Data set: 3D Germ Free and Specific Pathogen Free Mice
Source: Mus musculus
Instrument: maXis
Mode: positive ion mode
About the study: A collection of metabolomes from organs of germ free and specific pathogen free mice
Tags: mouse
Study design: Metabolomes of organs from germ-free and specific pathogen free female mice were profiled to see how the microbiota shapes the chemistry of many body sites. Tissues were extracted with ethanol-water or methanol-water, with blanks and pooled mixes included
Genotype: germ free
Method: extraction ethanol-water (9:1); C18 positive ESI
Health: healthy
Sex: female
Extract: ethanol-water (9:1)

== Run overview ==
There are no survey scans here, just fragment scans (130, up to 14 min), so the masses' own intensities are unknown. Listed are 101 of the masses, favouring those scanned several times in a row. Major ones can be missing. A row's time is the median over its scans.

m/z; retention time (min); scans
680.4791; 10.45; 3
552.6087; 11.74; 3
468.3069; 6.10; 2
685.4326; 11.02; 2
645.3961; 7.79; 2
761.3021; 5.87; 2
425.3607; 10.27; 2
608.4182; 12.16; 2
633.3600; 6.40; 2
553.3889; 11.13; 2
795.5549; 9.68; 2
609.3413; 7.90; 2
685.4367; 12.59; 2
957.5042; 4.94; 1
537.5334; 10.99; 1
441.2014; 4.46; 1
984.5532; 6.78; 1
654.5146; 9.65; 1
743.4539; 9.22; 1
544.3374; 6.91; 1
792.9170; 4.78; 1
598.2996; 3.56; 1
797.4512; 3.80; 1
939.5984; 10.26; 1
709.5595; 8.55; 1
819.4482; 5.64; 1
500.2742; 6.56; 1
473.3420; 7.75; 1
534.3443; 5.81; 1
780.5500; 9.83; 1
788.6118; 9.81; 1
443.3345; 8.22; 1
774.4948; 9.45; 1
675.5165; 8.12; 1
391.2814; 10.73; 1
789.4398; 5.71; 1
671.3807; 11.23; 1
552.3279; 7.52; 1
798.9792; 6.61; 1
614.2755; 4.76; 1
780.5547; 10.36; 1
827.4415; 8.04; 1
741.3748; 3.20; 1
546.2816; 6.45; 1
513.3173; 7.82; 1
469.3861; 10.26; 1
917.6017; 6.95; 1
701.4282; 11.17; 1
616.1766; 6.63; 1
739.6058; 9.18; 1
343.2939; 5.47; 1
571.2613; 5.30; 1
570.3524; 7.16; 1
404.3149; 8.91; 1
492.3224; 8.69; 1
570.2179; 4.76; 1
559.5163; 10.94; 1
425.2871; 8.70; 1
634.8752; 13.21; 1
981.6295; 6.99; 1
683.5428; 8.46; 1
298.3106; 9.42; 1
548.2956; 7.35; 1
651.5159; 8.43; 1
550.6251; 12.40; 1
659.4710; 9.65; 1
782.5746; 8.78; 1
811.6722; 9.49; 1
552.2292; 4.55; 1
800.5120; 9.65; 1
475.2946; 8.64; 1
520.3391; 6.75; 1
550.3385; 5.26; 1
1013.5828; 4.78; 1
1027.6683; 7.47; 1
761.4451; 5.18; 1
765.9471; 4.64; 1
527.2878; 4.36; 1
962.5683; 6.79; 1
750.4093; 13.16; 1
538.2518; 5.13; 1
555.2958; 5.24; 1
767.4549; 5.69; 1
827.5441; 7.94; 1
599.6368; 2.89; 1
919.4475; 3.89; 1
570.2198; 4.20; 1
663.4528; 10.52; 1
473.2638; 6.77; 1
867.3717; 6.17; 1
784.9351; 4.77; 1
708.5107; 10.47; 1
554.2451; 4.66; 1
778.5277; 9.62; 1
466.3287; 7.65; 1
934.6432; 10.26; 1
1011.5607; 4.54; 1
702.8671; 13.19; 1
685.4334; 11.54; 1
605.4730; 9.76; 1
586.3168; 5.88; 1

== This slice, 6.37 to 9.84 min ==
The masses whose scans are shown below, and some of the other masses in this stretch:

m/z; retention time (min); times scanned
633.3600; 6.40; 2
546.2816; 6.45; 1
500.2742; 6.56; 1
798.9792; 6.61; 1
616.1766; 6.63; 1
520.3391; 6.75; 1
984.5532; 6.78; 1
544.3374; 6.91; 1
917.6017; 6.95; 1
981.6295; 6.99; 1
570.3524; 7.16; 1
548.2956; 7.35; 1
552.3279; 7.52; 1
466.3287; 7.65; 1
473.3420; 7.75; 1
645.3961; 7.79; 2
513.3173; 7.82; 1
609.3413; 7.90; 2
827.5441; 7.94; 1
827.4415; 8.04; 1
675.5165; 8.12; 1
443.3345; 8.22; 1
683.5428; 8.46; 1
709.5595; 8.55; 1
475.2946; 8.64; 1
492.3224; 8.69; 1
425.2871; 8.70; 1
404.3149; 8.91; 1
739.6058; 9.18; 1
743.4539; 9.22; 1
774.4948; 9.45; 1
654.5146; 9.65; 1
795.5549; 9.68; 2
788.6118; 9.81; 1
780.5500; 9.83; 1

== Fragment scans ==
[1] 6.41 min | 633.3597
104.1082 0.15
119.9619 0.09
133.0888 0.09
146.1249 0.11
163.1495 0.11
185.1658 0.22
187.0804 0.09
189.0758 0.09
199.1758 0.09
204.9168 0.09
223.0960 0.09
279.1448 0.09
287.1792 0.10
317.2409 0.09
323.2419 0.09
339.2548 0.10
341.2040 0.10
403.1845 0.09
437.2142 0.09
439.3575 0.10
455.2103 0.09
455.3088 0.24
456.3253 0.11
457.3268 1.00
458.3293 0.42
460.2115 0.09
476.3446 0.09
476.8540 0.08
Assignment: The ion is C33H54NaO10+. A better scan would help confirm this.

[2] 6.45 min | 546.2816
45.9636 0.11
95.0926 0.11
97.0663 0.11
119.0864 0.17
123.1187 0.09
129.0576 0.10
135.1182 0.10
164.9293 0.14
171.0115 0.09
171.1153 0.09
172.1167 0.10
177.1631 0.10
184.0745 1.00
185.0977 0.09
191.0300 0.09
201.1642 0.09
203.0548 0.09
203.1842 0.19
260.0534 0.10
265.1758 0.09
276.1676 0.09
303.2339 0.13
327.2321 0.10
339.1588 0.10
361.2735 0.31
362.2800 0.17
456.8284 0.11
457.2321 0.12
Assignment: Best ion formula, uncertain: C26H45NO9P+. A better scan would help confirm this. (p = 0.78).
Annotated peaks:
- 119.0864 C9H11+
- 129.0576 C9H7N+•
- 177.1631 C13H21+
- 201.1642 C15H21+
- 203.0548 C8H11O6+
- 260.0534 C6H15NO8P+
- 327.2321 C22H31O2+
- 361.2735 C23H37O3+
- 362.2800 C19H41NO3P+
- 457.2321 C23H38O7P+ loss of C3H7NO2

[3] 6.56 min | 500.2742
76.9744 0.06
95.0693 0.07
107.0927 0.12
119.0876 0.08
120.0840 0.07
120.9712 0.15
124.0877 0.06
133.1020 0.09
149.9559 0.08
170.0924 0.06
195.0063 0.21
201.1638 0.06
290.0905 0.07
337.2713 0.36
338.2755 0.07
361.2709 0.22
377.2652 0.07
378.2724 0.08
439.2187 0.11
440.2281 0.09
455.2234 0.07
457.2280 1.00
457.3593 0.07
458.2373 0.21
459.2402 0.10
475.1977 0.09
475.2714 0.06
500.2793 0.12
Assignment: The ion is C23H44NNaO7P+.

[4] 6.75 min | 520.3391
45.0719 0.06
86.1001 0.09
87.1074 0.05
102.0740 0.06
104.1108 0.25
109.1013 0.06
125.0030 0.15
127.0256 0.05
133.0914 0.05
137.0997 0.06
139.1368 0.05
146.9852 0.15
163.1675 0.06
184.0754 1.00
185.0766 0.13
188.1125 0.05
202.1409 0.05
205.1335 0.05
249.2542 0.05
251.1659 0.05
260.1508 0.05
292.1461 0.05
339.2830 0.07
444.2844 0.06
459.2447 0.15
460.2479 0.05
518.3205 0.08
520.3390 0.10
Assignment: A weak lead: LPC 18:2, C26H50NO7P, [M+H]+. (p = 0.58).
Annotated peaks:
- 109.1013 C8H13+
- 184.0754 C12H10NO+
- 520.3390 C26H51NO7P+ precursor

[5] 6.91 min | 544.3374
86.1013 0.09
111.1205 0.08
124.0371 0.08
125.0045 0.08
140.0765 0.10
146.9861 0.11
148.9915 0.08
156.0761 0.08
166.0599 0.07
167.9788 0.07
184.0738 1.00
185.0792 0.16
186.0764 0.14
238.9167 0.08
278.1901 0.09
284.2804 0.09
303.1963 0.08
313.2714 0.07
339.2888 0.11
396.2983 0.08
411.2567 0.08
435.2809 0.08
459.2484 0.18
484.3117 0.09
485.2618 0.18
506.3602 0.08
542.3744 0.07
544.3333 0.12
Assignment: Best ion formula, uncertain: C26H52NNaO7P+. (p = 0.61). Likely class: Glycerophospholipids.
Annotated peaks:
- 124.0371 C4H7NNaO2+
- 278.1901 C20H24N+
- 459.2484 C21H41NaO7P+ loss of C5H11N
- 485.2618 C23H43NaO7P+ loss of C3H9N
- 544.3333 C26H52NNaO7P+ precursor

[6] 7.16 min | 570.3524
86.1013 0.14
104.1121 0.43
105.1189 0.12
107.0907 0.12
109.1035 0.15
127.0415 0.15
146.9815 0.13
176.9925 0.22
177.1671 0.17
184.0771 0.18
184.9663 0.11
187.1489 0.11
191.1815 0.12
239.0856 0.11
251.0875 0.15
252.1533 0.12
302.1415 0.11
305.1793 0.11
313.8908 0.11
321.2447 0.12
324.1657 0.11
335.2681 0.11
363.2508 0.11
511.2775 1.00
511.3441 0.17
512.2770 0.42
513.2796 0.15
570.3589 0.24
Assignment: Likely the lipid LPC 20:2 or its isomer PC O-20:2 (C28H54NO7P, [M+Na]+).

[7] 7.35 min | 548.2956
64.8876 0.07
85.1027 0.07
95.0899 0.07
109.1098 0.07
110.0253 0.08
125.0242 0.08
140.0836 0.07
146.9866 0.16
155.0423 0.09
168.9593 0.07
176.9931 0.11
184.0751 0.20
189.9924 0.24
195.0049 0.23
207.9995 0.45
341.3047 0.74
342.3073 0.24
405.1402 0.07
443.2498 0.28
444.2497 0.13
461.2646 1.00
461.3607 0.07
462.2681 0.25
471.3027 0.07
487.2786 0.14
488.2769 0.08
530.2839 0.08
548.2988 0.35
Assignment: A weak lead: LPS 18:0, C24H48NO9P, [M+Na]+. (p = 0.56).
Annotated peaks:
- 125.0242 C6H5O3+
- 176.9931 C3H7NaO5P+
- 184.0751 C12H10NO+
- 341.3047 C21H41O3+
- 487.2786 C23H45NaO7P+ loss of CH3NO2
- 530.2839 C24H46NNaO8P+ loss of H2O
- 548.2988 C24H48NNaO9P+ precursor

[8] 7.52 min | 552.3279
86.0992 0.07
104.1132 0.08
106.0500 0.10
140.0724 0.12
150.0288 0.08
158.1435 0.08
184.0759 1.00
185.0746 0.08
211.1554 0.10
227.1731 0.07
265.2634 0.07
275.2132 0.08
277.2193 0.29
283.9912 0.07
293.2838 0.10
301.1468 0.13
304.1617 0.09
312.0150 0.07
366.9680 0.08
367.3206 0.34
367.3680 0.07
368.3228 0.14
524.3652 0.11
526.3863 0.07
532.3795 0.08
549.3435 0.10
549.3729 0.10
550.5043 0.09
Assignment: Best ion formula, uncertain: C26H51NO9P+. (p = 0.59).
Annotated peaks:
- 106.0500 C3H8NO3+
- 184.0759 C12H10NO+
- 293.2838 C20H37O+
- 367.3206 C23H43O3+

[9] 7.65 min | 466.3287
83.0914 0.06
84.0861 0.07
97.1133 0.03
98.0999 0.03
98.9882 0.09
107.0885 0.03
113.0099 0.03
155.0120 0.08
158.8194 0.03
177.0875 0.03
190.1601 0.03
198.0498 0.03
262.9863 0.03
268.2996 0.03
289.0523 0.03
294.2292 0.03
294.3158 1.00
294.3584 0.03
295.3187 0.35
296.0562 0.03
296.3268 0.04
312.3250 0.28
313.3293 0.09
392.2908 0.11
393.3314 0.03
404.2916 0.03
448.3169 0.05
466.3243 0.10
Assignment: Ion C23H49NO6P+, likely [M+H]+ of C23H48NO6P; structure open. (p = 0.94). Likely class: Glycerophospholipids.
Structure candidates for C23H48NO6P [M+H]+, most likely first:
- CCCCCCCCC=CCCCCCCCCNCCOP(=O)(O)OCC(O)CO (in silico) 0.09
- not listed 0.91
Annotated peaks:
- 294.3158 C20H40N+
- 312.3250 C20H42NO+
- 392.2908 C20H43NO4P+ loss of C3H6O2
- 448.3169 C23H47NO5P+ loss of H2O
- 466.3243 C23H49NO6P+ precursor

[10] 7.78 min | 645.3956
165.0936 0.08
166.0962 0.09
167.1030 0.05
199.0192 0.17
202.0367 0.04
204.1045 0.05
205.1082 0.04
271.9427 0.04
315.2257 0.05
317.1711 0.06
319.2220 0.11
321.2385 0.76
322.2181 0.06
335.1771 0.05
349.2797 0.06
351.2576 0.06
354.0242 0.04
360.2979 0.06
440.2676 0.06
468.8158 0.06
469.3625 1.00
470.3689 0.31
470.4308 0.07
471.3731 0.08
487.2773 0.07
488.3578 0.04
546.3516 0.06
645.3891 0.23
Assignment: Best ion formula, uncertain: C35H58NaO9+. A better scan would help confirm this. (p = 0.81).
Annotated peaks:
- 205.1082 C9H17O5+
- 317.1711 C17H26NaO4+
- 321.2385 C18H34NaO3+
- 469.3625 C29H50NaO3+

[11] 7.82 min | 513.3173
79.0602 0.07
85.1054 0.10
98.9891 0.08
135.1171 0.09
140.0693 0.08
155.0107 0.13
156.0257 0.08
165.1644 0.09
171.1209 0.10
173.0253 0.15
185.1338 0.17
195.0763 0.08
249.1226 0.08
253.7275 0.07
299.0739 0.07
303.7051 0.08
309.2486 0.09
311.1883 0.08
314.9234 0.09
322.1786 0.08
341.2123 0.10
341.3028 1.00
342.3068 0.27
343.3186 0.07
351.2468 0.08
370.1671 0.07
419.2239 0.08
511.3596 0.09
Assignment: The ion is C24H50O9P+.

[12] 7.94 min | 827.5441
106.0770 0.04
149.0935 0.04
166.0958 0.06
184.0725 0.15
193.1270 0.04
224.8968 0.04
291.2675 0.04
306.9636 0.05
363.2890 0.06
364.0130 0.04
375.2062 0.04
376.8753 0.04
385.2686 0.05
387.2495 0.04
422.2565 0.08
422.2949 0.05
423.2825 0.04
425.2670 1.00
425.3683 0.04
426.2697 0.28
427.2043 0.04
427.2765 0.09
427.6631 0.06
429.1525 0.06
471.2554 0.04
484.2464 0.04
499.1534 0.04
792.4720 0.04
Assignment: The ion is C50H76NaO8+. (p = 0.92).
Annotated peaks:
- 149.0935 C8H14NaO+
- 387.2495 C22H36NaO4+

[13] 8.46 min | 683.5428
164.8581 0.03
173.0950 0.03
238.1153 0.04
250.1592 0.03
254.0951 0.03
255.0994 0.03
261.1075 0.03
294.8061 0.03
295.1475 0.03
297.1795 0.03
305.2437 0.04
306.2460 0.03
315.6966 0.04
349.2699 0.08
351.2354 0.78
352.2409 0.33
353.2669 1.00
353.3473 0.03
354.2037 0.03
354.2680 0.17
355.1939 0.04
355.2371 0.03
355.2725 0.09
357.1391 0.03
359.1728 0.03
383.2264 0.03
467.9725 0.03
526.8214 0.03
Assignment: Best ion formula, uncertain: C38H76NaO8+. A better scan would help confirm this.

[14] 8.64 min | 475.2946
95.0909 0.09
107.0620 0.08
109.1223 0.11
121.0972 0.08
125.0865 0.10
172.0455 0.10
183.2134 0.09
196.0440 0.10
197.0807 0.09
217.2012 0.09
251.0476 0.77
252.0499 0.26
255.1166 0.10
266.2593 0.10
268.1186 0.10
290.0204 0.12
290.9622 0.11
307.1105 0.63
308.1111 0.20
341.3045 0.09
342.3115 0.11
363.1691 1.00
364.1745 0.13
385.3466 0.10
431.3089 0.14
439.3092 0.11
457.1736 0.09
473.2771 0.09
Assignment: Best ion formula, uncertain: C28H44O4P+. A better scan would help confirm this.

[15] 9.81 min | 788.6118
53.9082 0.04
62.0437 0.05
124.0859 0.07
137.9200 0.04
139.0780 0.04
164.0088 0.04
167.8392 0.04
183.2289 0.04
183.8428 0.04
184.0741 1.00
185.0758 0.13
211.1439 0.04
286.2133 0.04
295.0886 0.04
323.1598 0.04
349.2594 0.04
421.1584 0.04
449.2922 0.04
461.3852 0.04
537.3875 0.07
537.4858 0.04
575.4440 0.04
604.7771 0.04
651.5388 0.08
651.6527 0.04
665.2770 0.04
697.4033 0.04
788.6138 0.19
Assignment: [M+H]+ of PC 36:1, C44H86NO8P (rule-based lipid annotation). Only the total of carbons and double bonds is known.
Annotated peaks:
- 184.0741 C5H15NO4P+
- 788.6138 C44H87NO8P+ precursor

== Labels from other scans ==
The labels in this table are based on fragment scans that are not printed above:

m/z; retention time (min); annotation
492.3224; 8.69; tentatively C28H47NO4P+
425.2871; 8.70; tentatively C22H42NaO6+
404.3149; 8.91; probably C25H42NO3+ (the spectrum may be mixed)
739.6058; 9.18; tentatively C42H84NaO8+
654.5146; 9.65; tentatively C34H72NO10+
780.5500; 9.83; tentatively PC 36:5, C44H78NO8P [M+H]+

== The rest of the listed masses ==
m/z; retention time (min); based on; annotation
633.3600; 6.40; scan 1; probably C33H54NaO10+
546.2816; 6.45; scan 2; tentatively C26H45NO9P+
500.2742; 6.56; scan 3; probably C23H44NNaO7P+
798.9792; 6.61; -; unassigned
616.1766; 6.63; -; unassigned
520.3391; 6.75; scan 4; tentatively LPC 18:2, C26H50NO7P [M+H]+
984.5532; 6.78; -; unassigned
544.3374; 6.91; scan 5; tentatively C26H52NNaO7P+
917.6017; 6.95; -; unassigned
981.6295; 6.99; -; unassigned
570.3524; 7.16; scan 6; likely LPC 20:2 or its isomer PC O-20:2, C28H54NO7P [M+Na]+
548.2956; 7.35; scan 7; tentatively LPS 18:0, C24H48NO9P [M+Na]+
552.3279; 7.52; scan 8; tentatively C26H51NO9P+
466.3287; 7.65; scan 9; probably C23H48NO6P [M+H]+
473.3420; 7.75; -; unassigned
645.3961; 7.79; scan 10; tentatively C35H58NaO9+
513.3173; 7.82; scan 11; probably C24H50O9P+
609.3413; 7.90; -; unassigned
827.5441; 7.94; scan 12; C50H76NaO8+
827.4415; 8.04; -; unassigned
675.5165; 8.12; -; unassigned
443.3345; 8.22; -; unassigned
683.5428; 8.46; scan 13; tentatively C38H76NaO8+
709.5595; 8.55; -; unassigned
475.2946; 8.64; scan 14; tentatively C28H44O4P+
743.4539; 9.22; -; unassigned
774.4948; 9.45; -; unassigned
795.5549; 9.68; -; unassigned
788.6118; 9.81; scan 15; PC 36:1, C44H86NO8P [M+H]+